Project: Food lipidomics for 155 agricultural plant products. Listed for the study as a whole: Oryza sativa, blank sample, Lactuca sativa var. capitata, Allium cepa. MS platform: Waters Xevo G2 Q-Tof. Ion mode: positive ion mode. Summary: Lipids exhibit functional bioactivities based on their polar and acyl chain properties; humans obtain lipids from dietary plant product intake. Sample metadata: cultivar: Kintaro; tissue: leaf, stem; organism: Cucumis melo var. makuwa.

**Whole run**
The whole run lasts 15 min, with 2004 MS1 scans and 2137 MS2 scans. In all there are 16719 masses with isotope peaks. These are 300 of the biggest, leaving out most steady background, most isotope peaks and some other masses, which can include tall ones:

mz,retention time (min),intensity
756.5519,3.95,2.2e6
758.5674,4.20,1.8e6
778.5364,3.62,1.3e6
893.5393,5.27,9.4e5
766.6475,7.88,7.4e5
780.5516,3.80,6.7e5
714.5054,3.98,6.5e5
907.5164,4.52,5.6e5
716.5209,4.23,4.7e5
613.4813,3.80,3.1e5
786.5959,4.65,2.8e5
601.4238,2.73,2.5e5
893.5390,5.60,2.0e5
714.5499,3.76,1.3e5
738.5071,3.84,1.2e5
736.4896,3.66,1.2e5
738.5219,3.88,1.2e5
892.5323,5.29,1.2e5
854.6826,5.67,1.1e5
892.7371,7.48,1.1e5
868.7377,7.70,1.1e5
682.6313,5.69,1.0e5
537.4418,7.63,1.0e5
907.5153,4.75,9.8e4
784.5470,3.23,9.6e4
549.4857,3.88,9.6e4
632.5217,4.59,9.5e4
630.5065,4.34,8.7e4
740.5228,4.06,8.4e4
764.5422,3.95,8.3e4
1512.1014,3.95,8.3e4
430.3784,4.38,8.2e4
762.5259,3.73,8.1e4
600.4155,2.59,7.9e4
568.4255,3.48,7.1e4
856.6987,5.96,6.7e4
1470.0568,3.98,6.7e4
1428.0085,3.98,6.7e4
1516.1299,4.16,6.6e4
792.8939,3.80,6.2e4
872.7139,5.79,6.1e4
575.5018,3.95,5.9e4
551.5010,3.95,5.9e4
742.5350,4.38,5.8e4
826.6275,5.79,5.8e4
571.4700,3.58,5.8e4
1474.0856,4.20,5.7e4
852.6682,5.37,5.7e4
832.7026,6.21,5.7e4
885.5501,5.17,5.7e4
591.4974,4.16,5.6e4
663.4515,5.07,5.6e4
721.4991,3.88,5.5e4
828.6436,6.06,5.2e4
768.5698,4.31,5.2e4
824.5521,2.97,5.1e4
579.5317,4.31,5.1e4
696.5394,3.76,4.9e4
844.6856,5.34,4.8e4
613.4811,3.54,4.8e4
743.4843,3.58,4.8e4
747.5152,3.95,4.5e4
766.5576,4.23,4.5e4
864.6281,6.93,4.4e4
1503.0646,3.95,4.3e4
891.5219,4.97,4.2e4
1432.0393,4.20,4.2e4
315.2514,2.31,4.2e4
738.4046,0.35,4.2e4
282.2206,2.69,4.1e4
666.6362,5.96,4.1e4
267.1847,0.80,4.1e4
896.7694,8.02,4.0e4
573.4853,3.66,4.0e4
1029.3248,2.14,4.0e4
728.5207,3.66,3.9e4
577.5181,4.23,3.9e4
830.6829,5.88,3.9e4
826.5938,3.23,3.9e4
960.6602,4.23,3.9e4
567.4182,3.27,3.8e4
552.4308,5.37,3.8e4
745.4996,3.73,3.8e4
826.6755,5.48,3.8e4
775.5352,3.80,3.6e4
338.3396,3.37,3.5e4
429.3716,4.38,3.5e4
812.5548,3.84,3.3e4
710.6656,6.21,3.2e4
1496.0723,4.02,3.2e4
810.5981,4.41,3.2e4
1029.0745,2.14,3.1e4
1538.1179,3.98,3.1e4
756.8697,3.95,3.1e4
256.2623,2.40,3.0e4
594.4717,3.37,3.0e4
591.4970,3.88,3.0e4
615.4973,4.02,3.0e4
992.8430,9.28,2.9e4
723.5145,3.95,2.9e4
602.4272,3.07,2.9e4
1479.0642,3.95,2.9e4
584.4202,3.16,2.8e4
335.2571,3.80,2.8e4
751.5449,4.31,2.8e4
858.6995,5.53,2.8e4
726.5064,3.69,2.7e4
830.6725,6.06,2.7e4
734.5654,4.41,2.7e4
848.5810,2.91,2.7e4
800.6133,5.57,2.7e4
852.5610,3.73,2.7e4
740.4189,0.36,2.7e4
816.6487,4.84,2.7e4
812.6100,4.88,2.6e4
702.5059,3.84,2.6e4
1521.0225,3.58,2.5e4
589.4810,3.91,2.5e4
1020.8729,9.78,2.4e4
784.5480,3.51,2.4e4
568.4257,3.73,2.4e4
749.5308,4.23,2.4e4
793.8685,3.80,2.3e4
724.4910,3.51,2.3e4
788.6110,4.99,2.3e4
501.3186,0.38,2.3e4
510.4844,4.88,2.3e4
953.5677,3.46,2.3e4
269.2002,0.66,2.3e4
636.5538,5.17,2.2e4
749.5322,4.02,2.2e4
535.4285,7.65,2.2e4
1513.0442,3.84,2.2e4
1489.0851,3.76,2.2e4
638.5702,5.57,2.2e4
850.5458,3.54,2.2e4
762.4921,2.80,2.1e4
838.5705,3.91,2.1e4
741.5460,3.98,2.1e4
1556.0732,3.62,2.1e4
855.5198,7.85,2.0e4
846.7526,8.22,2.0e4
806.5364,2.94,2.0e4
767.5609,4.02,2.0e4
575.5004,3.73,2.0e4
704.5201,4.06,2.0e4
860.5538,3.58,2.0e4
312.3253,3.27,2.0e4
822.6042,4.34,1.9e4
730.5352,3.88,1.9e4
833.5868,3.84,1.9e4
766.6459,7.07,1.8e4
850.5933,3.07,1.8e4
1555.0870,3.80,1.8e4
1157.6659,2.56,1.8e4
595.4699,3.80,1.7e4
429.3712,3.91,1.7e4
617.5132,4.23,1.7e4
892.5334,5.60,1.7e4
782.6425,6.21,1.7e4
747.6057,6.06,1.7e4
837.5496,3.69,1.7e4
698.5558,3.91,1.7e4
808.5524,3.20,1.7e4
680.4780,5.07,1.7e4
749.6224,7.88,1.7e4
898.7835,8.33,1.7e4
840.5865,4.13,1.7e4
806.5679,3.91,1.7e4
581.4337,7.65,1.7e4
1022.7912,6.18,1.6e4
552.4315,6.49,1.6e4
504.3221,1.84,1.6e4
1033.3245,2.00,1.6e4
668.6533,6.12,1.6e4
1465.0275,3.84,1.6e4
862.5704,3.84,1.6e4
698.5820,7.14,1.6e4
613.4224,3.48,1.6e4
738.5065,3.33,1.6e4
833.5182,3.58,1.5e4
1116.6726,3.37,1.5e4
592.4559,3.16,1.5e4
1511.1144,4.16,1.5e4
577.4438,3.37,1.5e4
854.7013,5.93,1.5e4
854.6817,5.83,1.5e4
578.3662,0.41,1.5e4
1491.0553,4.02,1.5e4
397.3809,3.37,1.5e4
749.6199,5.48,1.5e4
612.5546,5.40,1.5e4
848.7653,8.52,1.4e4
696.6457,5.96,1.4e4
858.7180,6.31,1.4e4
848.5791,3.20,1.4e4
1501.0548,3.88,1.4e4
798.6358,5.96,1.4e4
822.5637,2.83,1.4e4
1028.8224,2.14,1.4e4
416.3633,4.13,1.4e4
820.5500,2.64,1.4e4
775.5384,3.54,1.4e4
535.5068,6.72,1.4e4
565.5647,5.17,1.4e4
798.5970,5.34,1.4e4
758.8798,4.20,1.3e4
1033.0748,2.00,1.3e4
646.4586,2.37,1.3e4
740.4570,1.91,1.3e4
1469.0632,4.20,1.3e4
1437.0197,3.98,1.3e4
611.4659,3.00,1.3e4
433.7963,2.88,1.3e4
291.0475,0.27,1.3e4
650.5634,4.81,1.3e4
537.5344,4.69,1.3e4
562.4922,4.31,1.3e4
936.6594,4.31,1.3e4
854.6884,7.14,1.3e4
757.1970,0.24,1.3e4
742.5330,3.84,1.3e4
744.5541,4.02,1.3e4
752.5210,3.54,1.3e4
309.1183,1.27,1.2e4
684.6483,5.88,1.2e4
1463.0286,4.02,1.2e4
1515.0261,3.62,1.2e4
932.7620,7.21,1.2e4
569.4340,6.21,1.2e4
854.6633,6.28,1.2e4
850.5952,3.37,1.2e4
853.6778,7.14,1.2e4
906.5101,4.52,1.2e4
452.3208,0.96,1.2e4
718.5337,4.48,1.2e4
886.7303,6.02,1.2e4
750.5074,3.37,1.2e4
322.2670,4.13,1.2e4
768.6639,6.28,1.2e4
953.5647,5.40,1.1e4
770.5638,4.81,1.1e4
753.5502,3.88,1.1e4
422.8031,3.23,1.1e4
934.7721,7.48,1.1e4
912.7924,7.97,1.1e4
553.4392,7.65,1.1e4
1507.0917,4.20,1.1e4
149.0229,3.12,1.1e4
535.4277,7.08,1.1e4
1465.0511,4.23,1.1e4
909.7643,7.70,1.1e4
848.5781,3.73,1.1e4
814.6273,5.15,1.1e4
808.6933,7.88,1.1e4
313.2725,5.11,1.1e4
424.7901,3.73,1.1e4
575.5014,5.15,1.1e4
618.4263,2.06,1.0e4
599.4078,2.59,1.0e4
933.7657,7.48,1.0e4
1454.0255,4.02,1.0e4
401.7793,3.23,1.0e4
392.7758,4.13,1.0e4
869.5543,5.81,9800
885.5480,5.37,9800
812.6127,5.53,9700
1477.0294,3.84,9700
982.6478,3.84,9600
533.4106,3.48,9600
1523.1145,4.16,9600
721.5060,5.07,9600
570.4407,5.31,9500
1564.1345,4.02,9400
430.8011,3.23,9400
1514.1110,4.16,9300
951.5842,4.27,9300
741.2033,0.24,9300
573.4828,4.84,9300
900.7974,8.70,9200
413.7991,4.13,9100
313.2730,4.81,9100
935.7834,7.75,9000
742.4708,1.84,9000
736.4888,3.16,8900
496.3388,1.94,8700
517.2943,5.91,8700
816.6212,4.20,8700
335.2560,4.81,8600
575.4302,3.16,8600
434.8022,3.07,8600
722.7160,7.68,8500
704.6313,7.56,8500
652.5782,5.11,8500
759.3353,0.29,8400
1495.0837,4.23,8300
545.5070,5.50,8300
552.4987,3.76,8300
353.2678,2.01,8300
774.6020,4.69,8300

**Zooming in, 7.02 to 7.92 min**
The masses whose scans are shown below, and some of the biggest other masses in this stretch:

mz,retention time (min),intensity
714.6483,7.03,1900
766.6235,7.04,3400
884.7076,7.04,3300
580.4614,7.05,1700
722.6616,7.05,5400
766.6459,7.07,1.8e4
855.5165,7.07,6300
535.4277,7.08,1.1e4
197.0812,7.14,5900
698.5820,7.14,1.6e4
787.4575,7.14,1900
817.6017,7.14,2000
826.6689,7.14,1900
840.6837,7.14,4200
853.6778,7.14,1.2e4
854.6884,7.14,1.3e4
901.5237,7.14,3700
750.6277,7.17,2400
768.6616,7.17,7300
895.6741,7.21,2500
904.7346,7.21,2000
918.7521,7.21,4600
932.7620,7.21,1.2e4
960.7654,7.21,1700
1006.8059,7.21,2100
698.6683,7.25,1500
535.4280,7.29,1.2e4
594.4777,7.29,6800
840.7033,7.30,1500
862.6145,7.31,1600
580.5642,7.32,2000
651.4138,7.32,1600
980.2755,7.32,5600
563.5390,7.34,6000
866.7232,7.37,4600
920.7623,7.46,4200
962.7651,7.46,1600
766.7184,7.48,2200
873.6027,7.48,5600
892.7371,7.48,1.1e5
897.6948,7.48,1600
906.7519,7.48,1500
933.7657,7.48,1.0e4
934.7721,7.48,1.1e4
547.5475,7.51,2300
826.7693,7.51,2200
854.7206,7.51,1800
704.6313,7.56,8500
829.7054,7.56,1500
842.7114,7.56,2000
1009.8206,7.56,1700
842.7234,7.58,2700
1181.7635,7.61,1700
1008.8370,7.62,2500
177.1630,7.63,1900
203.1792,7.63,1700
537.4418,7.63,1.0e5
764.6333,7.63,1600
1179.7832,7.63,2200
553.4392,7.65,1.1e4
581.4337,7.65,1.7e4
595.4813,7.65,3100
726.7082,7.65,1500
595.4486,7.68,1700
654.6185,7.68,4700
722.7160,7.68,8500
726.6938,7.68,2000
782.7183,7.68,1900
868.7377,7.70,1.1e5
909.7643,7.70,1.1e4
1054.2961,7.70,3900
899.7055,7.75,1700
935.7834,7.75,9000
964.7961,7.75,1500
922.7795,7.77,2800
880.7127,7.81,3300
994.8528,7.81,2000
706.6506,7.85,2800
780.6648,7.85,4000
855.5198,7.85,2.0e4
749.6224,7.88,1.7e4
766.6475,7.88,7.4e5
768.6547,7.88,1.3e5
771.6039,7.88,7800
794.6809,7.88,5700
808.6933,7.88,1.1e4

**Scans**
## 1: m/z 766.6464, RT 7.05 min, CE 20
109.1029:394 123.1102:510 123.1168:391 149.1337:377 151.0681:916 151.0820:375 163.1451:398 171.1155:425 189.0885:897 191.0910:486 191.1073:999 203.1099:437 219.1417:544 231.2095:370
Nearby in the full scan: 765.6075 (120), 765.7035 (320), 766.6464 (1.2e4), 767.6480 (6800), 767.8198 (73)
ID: Small ions: 149.1337 C11H17+, 109.1029 C8H13+. Formula: undetermined. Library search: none.

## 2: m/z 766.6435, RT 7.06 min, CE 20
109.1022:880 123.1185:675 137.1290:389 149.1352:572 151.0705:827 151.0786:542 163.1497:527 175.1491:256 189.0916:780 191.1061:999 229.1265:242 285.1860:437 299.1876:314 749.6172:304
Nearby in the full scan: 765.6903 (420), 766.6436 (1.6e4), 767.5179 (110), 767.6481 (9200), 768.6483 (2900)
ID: Losses from the precursor: NH3 to 749.6172. Small ions: 163.1497 C12H19+, 123.1185 C9H15+, 109.1022 C8H13+. Formula: undetermined. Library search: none.

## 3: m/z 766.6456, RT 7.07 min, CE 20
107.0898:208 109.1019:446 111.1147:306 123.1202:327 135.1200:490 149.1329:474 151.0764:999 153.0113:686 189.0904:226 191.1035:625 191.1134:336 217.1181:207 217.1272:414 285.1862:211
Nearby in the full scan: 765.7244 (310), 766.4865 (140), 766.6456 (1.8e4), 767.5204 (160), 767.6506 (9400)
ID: Small ions: 149.1329 C11H17+, 109.1019 C8H13+. Formula: undetermined. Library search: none.

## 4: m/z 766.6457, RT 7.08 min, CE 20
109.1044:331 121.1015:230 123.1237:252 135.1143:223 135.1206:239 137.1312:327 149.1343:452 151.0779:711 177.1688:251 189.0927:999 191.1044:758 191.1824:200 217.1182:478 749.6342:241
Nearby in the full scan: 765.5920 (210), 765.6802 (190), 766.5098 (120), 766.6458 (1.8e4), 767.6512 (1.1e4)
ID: Small ions: 149.1343 C11H17+. Formula: undetermined. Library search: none.

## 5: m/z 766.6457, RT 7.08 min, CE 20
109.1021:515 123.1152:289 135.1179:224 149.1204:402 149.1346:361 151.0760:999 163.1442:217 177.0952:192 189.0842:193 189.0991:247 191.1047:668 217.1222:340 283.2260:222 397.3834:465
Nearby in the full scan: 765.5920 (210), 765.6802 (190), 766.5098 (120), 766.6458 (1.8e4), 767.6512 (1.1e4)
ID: Small ions: 135.1179 C10H15+, 109.1021 C8H13+. Formula: undetermined. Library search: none.

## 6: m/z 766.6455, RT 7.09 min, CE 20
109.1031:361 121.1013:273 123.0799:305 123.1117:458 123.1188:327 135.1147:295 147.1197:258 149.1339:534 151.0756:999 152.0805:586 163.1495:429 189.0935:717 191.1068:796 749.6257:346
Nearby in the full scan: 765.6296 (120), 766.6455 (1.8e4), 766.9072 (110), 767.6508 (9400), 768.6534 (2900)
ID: Losses from the precursor: NH3 to 749.6257. Small ions: 163.1495 C12H19+, 149.1339 C11H17+. Formula: undetermined. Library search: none.

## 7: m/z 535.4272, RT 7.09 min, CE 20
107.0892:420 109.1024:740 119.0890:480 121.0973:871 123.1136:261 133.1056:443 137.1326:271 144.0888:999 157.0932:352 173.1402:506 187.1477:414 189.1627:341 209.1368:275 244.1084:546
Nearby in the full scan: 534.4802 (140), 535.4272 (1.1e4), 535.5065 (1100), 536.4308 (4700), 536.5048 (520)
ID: Best ion formula, uncertain: C40H55+. This scan alone may not settle the call. Some main peaks are unassigned, so the spectrum may be mixed.

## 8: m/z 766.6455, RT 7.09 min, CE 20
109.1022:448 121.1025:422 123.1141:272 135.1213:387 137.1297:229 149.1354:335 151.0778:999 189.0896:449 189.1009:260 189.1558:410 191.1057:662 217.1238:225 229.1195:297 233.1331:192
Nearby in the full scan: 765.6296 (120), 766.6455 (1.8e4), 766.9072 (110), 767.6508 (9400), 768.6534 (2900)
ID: Small ions: 109.1022 C8H13+. Formula: undetermined. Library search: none.

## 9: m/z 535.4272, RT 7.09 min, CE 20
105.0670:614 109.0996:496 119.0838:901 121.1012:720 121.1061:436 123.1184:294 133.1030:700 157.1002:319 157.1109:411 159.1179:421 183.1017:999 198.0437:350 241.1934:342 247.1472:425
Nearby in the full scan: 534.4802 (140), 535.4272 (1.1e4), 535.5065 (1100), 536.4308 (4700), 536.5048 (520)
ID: Best ion formula, uncertain: C40H55+. This scan alone may not settle the call. Some main peaks are unassigned, so the spectrum may be mixed.

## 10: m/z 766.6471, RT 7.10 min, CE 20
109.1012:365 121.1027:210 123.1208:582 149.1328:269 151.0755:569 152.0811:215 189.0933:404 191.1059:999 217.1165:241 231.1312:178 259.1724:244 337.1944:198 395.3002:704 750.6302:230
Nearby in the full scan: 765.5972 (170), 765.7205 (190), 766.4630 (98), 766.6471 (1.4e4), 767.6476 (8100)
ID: Formula: undetermined. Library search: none.

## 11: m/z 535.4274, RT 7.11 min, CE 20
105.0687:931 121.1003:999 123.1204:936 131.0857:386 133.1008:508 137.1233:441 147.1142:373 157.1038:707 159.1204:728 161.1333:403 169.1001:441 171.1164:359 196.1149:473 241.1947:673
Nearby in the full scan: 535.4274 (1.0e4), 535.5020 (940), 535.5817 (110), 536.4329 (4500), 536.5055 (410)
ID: Best ion formula, uncertain: C40H55+. This scan alone may not settle the call. Some main peaks are unassigned, so the spectrum may be mixed.

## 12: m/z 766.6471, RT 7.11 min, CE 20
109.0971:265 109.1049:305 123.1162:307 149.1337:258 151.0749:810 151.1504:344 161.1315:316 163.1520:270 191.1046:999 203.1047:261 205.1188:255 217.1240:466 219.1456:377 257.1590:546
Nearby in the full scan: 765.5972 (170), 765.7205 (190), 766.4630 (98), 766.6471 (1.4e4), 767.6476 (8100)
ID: Small ions: 149.1337 C11H17+. Formula: undetermined. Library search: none.

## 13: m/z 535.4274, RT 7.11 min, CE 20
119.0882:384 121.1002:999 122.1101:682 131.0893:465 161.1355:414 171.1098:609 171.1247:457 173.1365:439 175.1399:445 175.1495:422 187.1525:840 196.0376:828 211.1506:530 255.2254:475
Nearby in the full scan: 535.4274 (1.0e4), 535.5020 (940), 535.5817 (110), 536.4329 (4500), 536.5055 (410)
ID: Best ion formula, uncertain: C40H55+. This scan alone may not settle the call. Some main peaks are unassigned, so the spectrum may be mixed.

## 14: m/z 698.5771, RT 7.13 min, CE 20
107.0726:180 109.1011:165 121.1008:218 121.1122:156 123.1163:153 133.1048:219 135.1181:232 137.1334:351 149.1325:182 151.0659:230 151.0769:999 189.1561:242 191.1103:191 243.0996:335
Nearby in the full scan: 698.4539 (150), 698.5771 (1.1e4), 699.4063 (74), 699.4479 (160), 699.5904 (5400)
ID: Small ions: 137.1334 C10H17+, 135.1181 C10H15+. Formula: undetermined. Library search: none.

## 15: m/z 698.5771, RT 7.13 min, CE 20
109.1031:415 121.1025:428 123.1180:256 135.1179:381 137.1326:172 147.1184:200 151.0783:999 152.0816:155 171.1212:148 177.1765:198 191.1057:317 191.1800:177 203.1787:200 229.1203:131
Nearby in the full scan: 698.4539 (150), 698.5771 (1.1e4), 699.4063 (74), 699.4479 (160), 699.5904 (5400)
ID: Small ions: 135.1179 C10H15+, 123.1180 C9H15+. Formula: undetermined. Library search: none.

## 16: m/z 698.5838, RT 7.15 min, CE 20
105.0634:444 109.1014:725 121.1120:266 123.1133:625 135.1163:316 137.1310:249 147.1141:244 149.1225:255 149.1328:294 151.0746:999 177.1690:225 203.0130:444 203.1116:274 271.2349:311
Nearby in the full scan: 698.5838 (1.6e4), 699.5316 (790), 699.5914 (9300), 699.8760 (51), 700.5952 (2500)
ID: Best ion formula, uncertain: C48H76NO2+. Some main peaks are unassigned, so the spectrum may be mixed.

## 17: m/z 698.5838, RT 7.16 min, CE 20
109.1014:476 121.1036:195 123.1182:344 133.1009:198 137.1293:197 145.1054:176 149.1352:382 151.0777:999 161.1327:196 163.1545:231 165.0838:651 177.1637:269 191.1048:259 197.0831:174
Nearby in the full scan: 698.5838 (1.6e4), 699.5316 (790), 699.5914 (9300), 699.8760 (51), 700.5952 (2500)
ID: Small ions: 163.1545 C6H19N4O+, 123.1182 C9H15+. Formula: undetermined. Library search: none.

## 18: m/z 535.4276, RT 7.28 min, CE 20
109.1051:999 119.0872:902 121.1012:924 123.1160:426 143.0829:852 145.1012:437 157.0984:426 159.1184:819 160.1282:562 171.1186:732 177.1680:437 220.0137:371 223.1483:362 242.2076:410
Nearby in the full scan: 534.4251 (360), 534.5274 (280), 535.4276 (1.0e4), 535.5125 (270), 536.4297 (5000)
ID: Formula: undetermined. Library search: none.

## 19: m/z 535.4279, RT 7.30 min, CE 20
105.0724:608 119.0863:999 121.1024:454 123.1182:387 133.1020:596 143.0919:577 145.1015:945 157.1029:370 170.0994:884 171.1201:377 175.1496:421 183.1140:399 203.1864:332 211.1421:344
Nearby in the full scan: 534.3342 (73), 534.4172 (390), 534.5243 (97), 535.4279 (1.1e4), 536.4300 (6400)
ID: Best ion formula, uncertain: C40H55+. Some main peaks are unassigned, so the spectrum may be mixed.

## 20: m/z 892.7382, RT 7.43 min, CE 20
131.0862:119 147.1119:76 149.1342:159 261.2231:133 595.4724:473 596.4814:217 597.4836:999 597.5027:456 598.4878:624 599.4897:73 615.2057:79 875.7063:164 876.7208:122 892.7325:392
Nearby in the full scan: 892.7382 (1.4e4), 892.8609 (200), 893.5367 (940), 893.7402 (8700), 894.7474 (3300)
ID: Ion formula C57H98NO6+; adduct and structure open. Likely class: Glycerolipids.
Fragment ions: 892.7325 C57H98NO6+ (precursor); 875.7063 C57H95O6+ (loss of NH3); 598.4878 C38H64NO4+; 597.5027 C36H69O6+; 597.4836 C39H65O4+; 595.4724 C39H63O4+; 261.2231 C18H29O+; 149.1342 C11H17+; 131.0862 C10H11+

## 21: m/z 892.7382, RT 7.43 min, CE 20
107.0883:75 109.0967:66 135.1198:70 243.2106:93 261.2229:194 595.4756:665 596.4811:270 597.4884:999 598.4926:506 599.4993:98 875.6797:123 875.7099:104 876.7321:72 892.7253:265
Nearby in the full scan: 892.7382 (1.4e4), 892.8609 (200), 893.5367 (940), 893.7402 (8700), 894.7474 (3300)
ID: [M+NH4]+ of TG 54:8, C57H94O6 (rule-based lipid annotation).
Fragment ions: 875.7099 C57H95O6+ (loss of NH3); 599.4993 C39H67O4+; 597.4884 C39H65O4+; 595.4756 C39H63O4+; 261.2229 C18H29O+; 243.2106 C18H27+

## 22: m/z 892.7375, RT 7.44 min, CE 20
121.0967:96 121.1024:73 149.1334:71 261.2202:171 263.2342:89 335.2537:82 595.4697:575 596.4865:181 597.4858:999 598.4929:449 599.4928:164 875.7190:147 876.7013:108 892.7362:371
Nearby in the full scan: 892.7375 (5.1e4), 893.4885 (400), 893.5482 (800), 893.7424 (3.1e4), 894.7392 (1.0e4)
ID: triacylglycerol; TG 54:8; C57H94O6; [M+NH4]+.
Fragment ions: 892.7362 C57H98NO6+ (precursor); 876.7013 C56H94NO6+ (loss of CH4); 875.7190 C57H95O6+ (loss of NH3); 597.4858 C39H65O4+; 596.4865 C35H66NO6+; 595.4697 C39H63O4+; 263.2342 C18H31O+; 261.2202 C18H29O+; 149.1334 C11H17+

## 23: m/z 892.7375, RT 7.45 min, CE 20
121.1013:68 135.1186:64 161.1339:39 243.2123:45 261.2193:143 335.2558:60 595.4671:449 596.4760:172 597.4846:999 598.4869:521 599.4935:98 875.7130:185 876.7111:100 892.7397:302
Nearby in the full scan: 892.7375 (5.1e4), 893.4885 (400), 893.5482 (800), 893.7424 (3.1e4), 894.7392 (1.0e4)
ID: Ion formula C57H98NO6+; adduct and structure open. Likely class: Glycerolipids.
Fragment ions: 892.7397 C57H98NO6+ (precursor); 876.7111 C56H94NO6+ (loss of CH4); 875.7130 C57H95O6+ (loss of NH3); 598.4869 C38H64NO4+; 597.4846 C39H65O4+; 595.4671 C39H63O4+; 335.2558 C21H35O3+; 261.2193 C18H29O+; 243.2123 C18H27+; 135.1186 C10H15+

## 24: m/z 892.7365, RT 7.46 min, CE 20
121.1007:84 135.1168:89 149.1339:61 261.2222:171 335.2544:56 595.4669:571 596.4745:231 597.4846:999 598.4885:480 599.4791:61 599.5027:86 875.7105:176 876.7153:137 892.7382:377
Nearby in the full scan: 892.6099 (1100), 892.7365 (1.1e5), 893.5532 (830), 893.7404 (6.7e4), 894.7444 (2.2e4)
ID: Ion formula C57H98NO6+; adduct and structure open.
Fragment ions: 892.7382 C57H98NO6+ (precursor); 876.7153 C56H94NO6+ (loss of CH4); 875.7105 C57H95O6+ (loss of NH3); 599.5027 C39H67O4+; 597.4846 C39H65O4+; 595.4669 C39H63O4+; 335.2544 C21H35O3+; 261.2222 C18H29O+; 149.1339 C11H17+; 135.1168 C10H15+

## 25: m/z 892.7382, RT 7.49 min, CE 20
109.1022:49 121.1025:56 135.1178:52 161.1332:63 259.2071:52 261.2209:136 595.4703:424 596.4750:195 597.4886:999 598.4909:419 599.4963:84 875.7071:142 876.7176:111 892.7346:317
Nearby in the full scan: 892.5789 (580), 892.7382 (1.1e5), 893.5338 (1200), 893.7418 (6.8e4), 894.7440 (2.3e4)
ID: Lipid: TG 54:8 (C57H94O6, [M+NH4]+).
Fragment ions: 892.7346 C57H98NO6+ (precursor); 875.7071 C57H95O6+ (loss of NH3); 597.4886 C39H65O4+; 595.4703 C39H63O4+; 261.2209 C18H29O+; 259.2071 C18H27O+; 161.1332 C12H17+; 135.1178 C10H15+; 109.1022 C8H13+

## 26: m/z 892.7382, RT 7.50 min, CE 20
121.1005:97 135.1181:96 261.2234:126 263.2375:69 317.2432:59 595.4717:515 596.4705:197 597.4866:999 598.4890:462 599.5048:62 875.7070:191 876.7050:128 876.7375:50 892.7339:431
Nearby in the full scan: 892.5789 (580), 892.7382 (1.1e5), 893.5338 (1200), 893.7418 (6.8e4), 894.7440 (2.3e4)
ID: Ion formula C57H98NO6+; adduct and structure open. Likely class: Glycerolipids.
Fragment ions: 892.7339 C57H98NO6+ (precursor); 876.7050 C56H94NO6+ (loss of CH4); 875.7070 C57H95O6+ (loss of NH3); 599.5048 C39H67O4+; 597.4866 C39H65O4+; 596.4705 C38H62NO4+; 595.4717 C39H63O4+; 263.2375 C18H31O+; 261.2234 C18H29O+; 135.1181 C10H15+

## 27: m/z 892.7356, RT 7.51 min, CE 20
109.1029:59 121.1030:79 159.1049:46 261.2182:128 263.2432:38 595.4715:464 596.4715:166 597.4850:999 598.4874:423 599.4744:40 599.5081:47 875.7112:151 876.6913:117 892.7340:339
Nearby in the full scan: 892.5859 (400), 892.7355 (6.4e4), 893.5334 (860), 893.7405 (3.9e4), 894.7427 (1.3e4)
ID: Ion formula C57H98NO6+; adduct and structure open. Likely class: Glycerolipids.
Fragment ions: 892.7340 C57H98NO6+ (precursor); 875.7112 C57H95O6+ (loss of NH3); 599.5081 C39H67O4+; 597.4850 C39H65O4+; 596.4715 C38H62NO4+; 595.4715 C39H63O4+; 109.1029 C8H13+

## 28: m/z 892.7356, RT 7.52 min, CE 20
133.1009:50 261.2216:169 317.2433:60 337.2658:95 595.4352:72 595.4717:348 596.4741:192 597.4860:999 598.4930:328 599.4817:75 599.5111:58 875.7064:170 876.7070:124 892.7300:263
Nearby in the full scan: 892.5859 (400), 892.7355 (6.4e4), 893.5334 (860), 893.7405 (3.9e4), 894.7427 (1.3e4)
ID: Lipid: TG 54:8 (C57H94O6, [M+NH4]+).
Fragment ions: 892.7300 C57H98NO6+ (precursor); 876.7070 C56H94NO6+ (loss of CH4); 875.7064 C57H95O6+ (loss of NH3); 597.4860 C39H65O4+; 596.4741 C38H62NO4+; 595.4717 C39H63O4+; 595.4352 C38H59O5+; 261.2216 C18H29O+; 133.1009 C10H13+

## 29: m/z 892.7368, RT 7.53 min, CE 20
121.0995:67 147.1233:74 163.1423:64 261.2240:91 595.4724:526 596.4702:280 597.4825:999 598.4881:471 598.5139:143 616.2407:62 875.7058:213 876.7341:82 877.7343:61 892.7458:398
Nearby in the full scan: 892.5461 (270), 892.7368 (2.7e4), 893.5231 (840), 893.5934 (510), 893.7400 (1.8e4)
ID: Ion formula C57H98NO6+; adduct and structure open. Likely class: Glycerolipids.
Fragment ions: 892.7458 C57H98NO6+ (precursor); 875.7058 C57H95O6+ (loss of NH3); 598.5139 C39H68NO3+; 597.4825 C39H65O4+; 596.4702 C38H62NO4+; 595.4724 C39H63O4+; 261.2240 C18H29O+

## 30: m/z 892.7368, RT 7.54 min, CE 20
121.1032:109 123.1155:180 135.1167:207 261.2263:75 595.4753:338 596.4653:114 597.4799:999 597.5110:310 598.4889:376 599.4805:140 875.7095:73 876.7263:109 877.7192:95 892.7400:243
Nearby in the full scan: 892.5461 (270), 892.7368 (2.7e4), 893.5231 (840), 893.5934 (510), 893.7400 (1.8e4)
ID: Ion formula C57H98NO6+; adduct and structure open. Likely class: Glycerolipids.
Fragment ions: 892.7400 C57H98NO6+ (precursor); 875.7095 C57H95O6+ (loss of NH3); 598.4889 C38H64NO4+; 597.5110 C36H69O6+; 596.4653 C38H62NO4+; 595.4753 C39H63O4+; 135.1167 C10H15+; 123.1155 C9H15+

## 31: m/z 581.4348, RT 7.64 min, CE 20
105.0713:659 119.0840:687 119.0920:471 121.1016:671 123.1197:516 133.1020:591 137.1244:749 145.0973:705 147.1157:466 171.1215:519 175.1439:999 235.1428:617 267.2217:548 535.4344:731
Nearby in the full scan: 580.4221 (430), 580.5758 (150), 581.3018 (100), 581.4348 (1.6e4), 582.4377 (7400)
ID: Best ion formula, uncertain: C41H57O2+. This scan alone may not settle the call. Some main peaks are unassigned, so the spectrum may be mixed.

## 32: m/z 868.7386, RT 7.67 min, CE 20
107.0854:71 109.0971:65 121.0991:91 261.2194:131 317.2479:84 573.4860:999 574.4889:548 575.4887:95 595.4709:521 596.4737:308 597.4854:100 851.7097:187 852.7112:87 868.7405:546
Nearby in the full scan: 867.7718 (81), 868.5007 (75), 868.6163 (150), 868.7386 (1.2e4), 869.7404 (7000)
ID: Ion formula C55H98NO6+; adduct and structure open. Likely class: Glycerolipids.
Fragment ions: 868.7405 C55H98NO6+ (precursor); 851.7097 C55H95O6+ (loss of NH3); 597.4854 C39H65O4+; 596.4737 C38H62NO4+; 595.4709 C39H63O4+; 574.4889 C36H64NO4+; 573.4860 C37H65O4+; 317.2479 C21H33O2+; 261.2194 C18H29O+; 107.0854 C8H11+

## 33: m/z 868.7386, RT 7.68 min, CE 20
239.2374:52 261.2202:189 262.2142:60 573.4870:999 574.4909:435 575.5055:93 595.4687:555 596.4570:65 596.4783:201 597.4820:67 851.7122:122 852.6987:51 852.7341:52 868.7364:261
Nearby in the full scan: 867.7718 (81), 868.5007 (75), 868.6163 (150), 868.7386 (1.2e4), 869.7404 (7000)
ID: Level 3: TG 52:6 | C55H94O6 | [M+NH4]+. Only the total of carbons and double bonds is known.
Fragment ions: 868.7364 C55H98NO6+ (precursor); 852.6987 C54H94NO6+ (loss of CH4); 851.7122 C55H95O6+ (loss of NH3); 595.4687 C39H63O4+; 575.5055 C37H67O4+; 573.4870 C37H65O4+; 261.2202 C18H29O+; 239.2374 C16H31O+

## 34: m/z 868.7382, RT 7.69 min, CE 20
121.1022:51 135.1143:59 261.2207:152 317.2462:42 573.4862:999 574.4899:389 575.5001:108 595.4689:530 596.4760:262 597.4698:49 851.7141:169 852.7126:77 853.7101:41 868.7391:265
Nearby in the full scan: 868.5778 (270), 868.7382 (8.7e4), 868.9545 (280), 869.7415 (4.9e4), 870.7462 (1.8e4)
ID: triacylglycerol; TG 52:6; C55H94O6; [M+NH4]+.
Fragment ions: 868.7391 C55H98NO6+ (precursor); 852.7126 C54H94NO6+ (loss of CH4); 851.7141 C55H95O6+ (loss of NH3); 595.4689 C39H63O4+; 575.5001 C37H67O4+; 573.4862 C37H65O4+; 317.2462 C21H33O2+; 261.2207 C18H29O+

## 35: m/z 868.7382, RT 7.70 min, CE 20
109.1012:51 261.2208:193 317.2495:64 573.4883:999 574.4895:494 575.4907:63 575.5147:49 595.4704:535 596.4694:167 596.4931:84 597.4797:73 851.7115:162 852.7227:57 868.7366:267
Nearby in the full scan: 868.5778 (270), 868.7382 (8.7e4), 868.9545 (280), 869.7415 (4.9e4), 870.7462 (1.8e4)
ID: Ion formula C55H98NO6+; adduct and structure open. Likely class: Glycerolipids.
Fragment ions: 868.7366 C55H98NO6+ (precursor); 851.7115 C55H95O6+ (loss of NH3); 596.4931 C35H66NO6+; 596.4694 C38H62NO4+; 595.4704 C39H63O4+; 575.5147 C41H67O+; 573.4883 C37H65O4+; 317.2495 C21H33O2+; 261.2208 C18H29O+; 109.1012 C8H13+

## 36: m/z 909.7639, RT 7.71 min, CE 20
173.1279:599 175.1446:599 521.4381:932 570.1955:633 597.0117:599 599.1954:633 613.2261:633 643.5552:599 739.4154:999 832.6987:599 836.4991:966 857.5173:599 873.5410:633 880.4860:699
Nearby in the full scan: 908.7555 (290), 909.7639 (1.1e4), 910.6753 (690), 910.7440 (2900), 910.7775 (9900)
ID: Best ion formula, uncertain: C57H101N2O6+. This ion alone may not settle the call.

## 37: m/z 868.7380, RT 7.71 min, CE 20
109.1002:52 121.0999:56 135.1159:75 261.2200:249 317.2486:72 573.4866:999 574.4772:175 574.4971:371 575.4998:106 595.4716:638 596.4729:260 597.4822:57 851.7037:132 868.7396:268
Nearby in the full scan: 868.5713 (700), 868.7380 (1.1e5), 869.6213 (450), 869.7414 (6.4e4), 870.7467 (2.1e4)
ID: Ion formula C55H98NO6+; adduct and structure open. Likely class: Glycerolipids.
Fragment ions: 868.7396 C55H98NO6+ (precursor); 597.4822 C39H65O4+; 595.4716 C39H63O4+; 574.4772 C36H64NO4+; 573.4866 C37H65O4+; 317.2486 C21H33O2+; 261.2200 C18H29O+; 135.1159 C10H15+; 109.1002 C8H13+

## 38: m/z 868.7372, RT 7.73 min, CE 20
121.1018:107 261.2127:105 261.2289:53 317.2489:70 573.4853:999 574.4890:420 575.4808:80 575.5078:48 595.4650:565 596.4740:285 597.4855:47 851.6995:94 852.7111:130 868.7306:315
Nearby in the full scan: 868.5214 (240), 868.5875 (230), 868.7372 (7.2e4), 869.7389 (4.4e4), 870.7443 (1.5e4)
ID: Ion formula C55H98NO6+; adduct and structure open. Likely class: Glycerolipids.
Fragment ions: 868.7306 C55H98NO6+ (precursor); 852.7111 C54H94NO6+ (loss of CH4); 597.4855 C39H65O4+; 596.4740 C38H62NO4+; 575.5078 C37H67O4+; 573.4853 C37H65O4+; 317.2489 C21H33O2+

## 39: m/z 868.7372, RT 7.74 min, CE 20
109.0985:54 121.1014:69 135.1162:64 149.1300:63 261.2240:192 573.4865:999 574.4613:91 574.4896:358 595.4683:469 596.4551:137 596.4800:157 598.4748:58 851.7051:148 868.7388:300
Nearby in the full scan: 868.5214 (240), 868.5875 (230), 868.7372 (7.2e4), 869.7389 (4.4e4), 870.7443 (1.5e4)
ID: Ion formula C55H98NO6+; adduct and structure open. Likely class: Glycerolipids.
Fragment ions: 868.7388 C55H98NO6+ (precursor); 851.7051 C55H95O6+ (loss of NH3); 595.4683 C39H63O4+; 573.4865 C37H65O4+; 261.2240 C18H29O+; 135.1162 C10H15+

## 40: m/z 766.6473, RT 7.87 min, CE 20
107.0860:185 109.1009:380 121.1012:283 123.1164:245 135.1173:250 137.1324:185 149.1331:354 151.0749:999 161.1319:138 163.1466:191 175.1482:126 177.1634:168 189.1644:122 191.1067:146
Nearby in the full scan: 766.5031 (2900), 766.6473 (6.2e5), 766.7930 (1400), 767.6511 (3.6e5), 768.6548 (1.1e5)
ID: Likely formula C53H80O2 ([M+NH4]+, ion C53H84NO2+).
Candidates for C53H80O2 [M+NH4]+, with the chance of each: Plastoquinone, CC(C)=CCCC(C)=CCCC(C)=CCCC(C)=CCCC(C)=CCCC(C)=CCCC(C)=CCCC(C)=CCCC(C)=CCC1=CC(=O)C(C)=C(C)C1=O, p=46%; CC(C)=CCCC(C)=CCCC(C)=CCCC(C)=CCCC(C)=CCCC=C(C)CCC(C)=CCCC(C)=CCCC(C)=CCC1=CC(=O)C(C)=C(C)C1=O, p=4%; not listed, p=50%
Fragment ions: 191.1067 C12H15O2+; 189.1644 C14H21+; 177.1634 C13H21+; 175.1482 C13H19+; 163.1466 C12H19+; 161.1319 C12H17+; 151.0749 C9H11O2+; 149.1331 C11H17+; 137.1324 C10H17+; 135.1173 C10H15+; 123.1164 C9H15+; 109.1009 C8H13+; 107.0860 C8H11+

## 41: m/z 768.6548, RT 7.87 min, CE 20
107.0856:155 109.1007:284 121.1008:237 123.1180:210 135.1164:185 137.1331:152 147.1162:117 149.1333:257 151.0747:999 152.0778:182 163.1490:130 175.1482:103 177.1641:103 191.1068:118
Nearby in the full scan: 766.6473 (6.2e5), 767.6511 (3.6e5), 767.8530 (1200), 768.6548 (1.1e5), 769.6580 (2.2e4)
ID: Likely formula C53H82O2 ([M+NH4]+, ion C53H86NO2+). Likely class: Prenol lipids. This scan alone may not settle the call.
Candidates for C53H82O2 [M+NH4]+, with the chance of each: plastochromanol 8, CC(C)=CCCC(C)=CCCC(C)=CCCC(C)=CCCC(C)=CCCC(C)=CCCC(C)=CCCC(C)=CCCC1(C)CCc2cc(O)c(C)c(C)c2O1, p=23%; plastoquinol-9, CC(C)=CCCC(C)=CCCC(C)=CCCC(C)=CCCC(C)=CCCC(C)=CCCC(C)=CCCC(C)=CCCC(C)=CCc1cc(O)c(C)c(C)c1O, p=10%; not listed, p=67%
Fragment ions: 191.1068 C12H15O2+; 177.1641 C13H21+; 175.1482 C13H19+; 163.1490 C12H19+; 151.0747 C9H11O2+; 149.1333 C11H17+; 147.1162 C11H15+; 137.1331 C10H17+; 135.1164 C10H15+; 123.1180 C9H15+; 109.1007 C8H13+; 107.0856 C8H11+

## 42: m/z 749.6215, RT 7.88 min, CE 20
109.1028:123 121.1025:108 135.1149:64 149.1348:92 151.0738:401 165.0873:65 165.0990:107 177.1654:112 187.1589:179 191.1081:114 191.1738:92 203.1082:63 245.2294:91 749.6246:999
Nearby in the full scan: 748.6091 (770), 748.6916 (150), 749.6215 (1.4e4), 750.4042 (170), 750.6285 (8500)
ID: Elutes with scan 40, and together they fit one molecule, C53H80O2, as [M+NH4]+ there and [M+H]+ here. That would make the ion C53H81O2+.

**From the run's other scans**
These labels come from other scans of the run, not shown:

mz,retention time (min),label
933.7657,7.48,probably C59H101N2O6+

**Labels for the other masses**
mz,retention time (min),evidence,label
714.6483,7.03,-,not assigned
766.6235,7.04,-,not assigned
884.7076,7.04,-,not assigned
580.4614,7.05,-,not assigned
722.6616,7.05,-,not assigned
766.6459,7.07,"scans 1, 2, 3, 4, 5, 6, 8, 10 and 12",not assigned
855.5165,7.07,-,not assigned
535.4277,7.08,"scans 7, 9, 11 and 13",tentatively C40H55+ (the spectrum may be mixed)
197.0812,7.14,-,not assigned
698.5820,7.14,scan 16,tentatively C48H76NO2+ (the spectrum may be mixed)
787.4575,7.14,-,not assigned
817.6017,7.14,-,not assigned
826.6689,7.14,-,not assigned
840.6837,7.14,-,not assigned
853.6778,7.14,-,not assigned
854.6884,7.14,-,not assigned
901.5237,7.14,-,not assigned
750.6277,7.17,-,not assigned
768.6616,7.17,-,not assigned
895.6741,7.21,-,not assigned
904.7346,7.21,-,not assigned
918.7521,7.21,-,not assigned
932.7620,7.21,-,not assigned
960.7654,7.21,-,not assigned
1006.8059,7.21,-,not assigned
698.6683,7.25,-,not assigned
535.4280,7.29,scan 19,tentatively C40H55+ (the spectrum may be mixed)
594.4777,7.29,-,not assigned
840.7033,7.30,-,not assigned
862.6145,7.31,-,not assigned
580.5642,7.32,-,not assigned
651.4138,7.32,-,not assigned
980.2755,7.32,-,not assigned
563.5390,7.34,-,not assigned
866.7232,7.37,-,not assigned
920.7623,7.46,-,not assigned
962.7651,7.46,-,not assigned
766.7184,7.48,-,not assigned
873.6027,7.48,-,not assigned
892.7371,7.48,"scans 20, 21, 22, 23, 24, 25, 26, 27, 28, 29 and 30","TG 54:8, C57H94O6 [M+NH4]+"
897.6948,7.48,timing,probably [M+Na]+ of the molecule that gives 892.7371 (TG 54:8)
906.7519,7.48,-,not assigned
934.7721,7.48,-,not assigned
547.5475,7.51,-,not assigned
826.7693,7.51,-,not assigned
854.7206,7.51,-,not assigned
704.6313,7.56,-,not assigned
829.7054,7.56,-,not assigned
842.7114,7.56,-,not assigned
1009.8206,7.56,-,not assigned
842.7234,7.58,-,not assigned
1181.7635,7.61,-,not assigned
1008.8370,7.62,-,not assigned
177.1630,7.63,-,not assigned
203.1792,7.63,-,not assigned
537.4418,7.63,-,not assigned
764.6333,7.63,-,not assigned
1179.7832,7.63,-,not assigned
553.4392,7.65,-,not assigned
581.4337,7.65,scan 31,tentatively C41H57O2+ (the spectrum may be mixed)
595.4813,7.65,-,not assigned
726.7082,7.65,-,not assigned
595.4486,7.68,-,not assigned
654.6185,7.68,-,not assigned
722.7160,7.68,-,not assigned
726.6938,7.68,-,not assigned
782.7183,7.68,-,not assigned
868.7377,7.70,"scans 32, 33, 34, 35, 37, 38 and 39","TG 52:6, C55H94O6 [M+NH4]+"
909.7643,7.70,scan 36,tentatively C57H101N2O6+
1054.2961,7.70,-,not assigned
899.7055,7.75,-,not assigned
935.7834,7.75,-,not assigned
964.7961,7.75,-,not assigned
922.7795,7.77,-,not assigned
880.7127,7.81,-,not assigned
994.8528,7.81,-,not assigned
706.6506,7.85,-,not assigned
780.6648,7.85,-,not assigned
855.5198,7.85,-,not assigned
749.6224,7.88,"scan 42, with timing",probably [M+H]+ of the molecule that gives 766.6475 (C53H80O2)
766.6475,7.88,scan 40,probably C53H80O2 [M+NH4]+
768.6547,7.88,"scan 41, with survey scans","probably an isotope peak of 766.6475, and not the ion that its scan alone suggests"
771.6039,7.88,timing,probably [M+Na]+ of the molecule that gives 766.6475 (C53H80O2)
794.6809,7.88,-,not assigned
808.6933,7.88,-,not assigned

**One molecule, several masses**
- At 7.48 min, 2 masses probably come from one molecule, TG 54:8 (C57H94O6): 892.7371 [M+NH4]+ and 897.6948 [M+Na]+.
- At 7.88 min, 3 masses probably come from one molecule, C53H80O2: 766.6475 [M+NH4]+, 749.6224 [M+H]+ and 771.6039 [M+Na]+.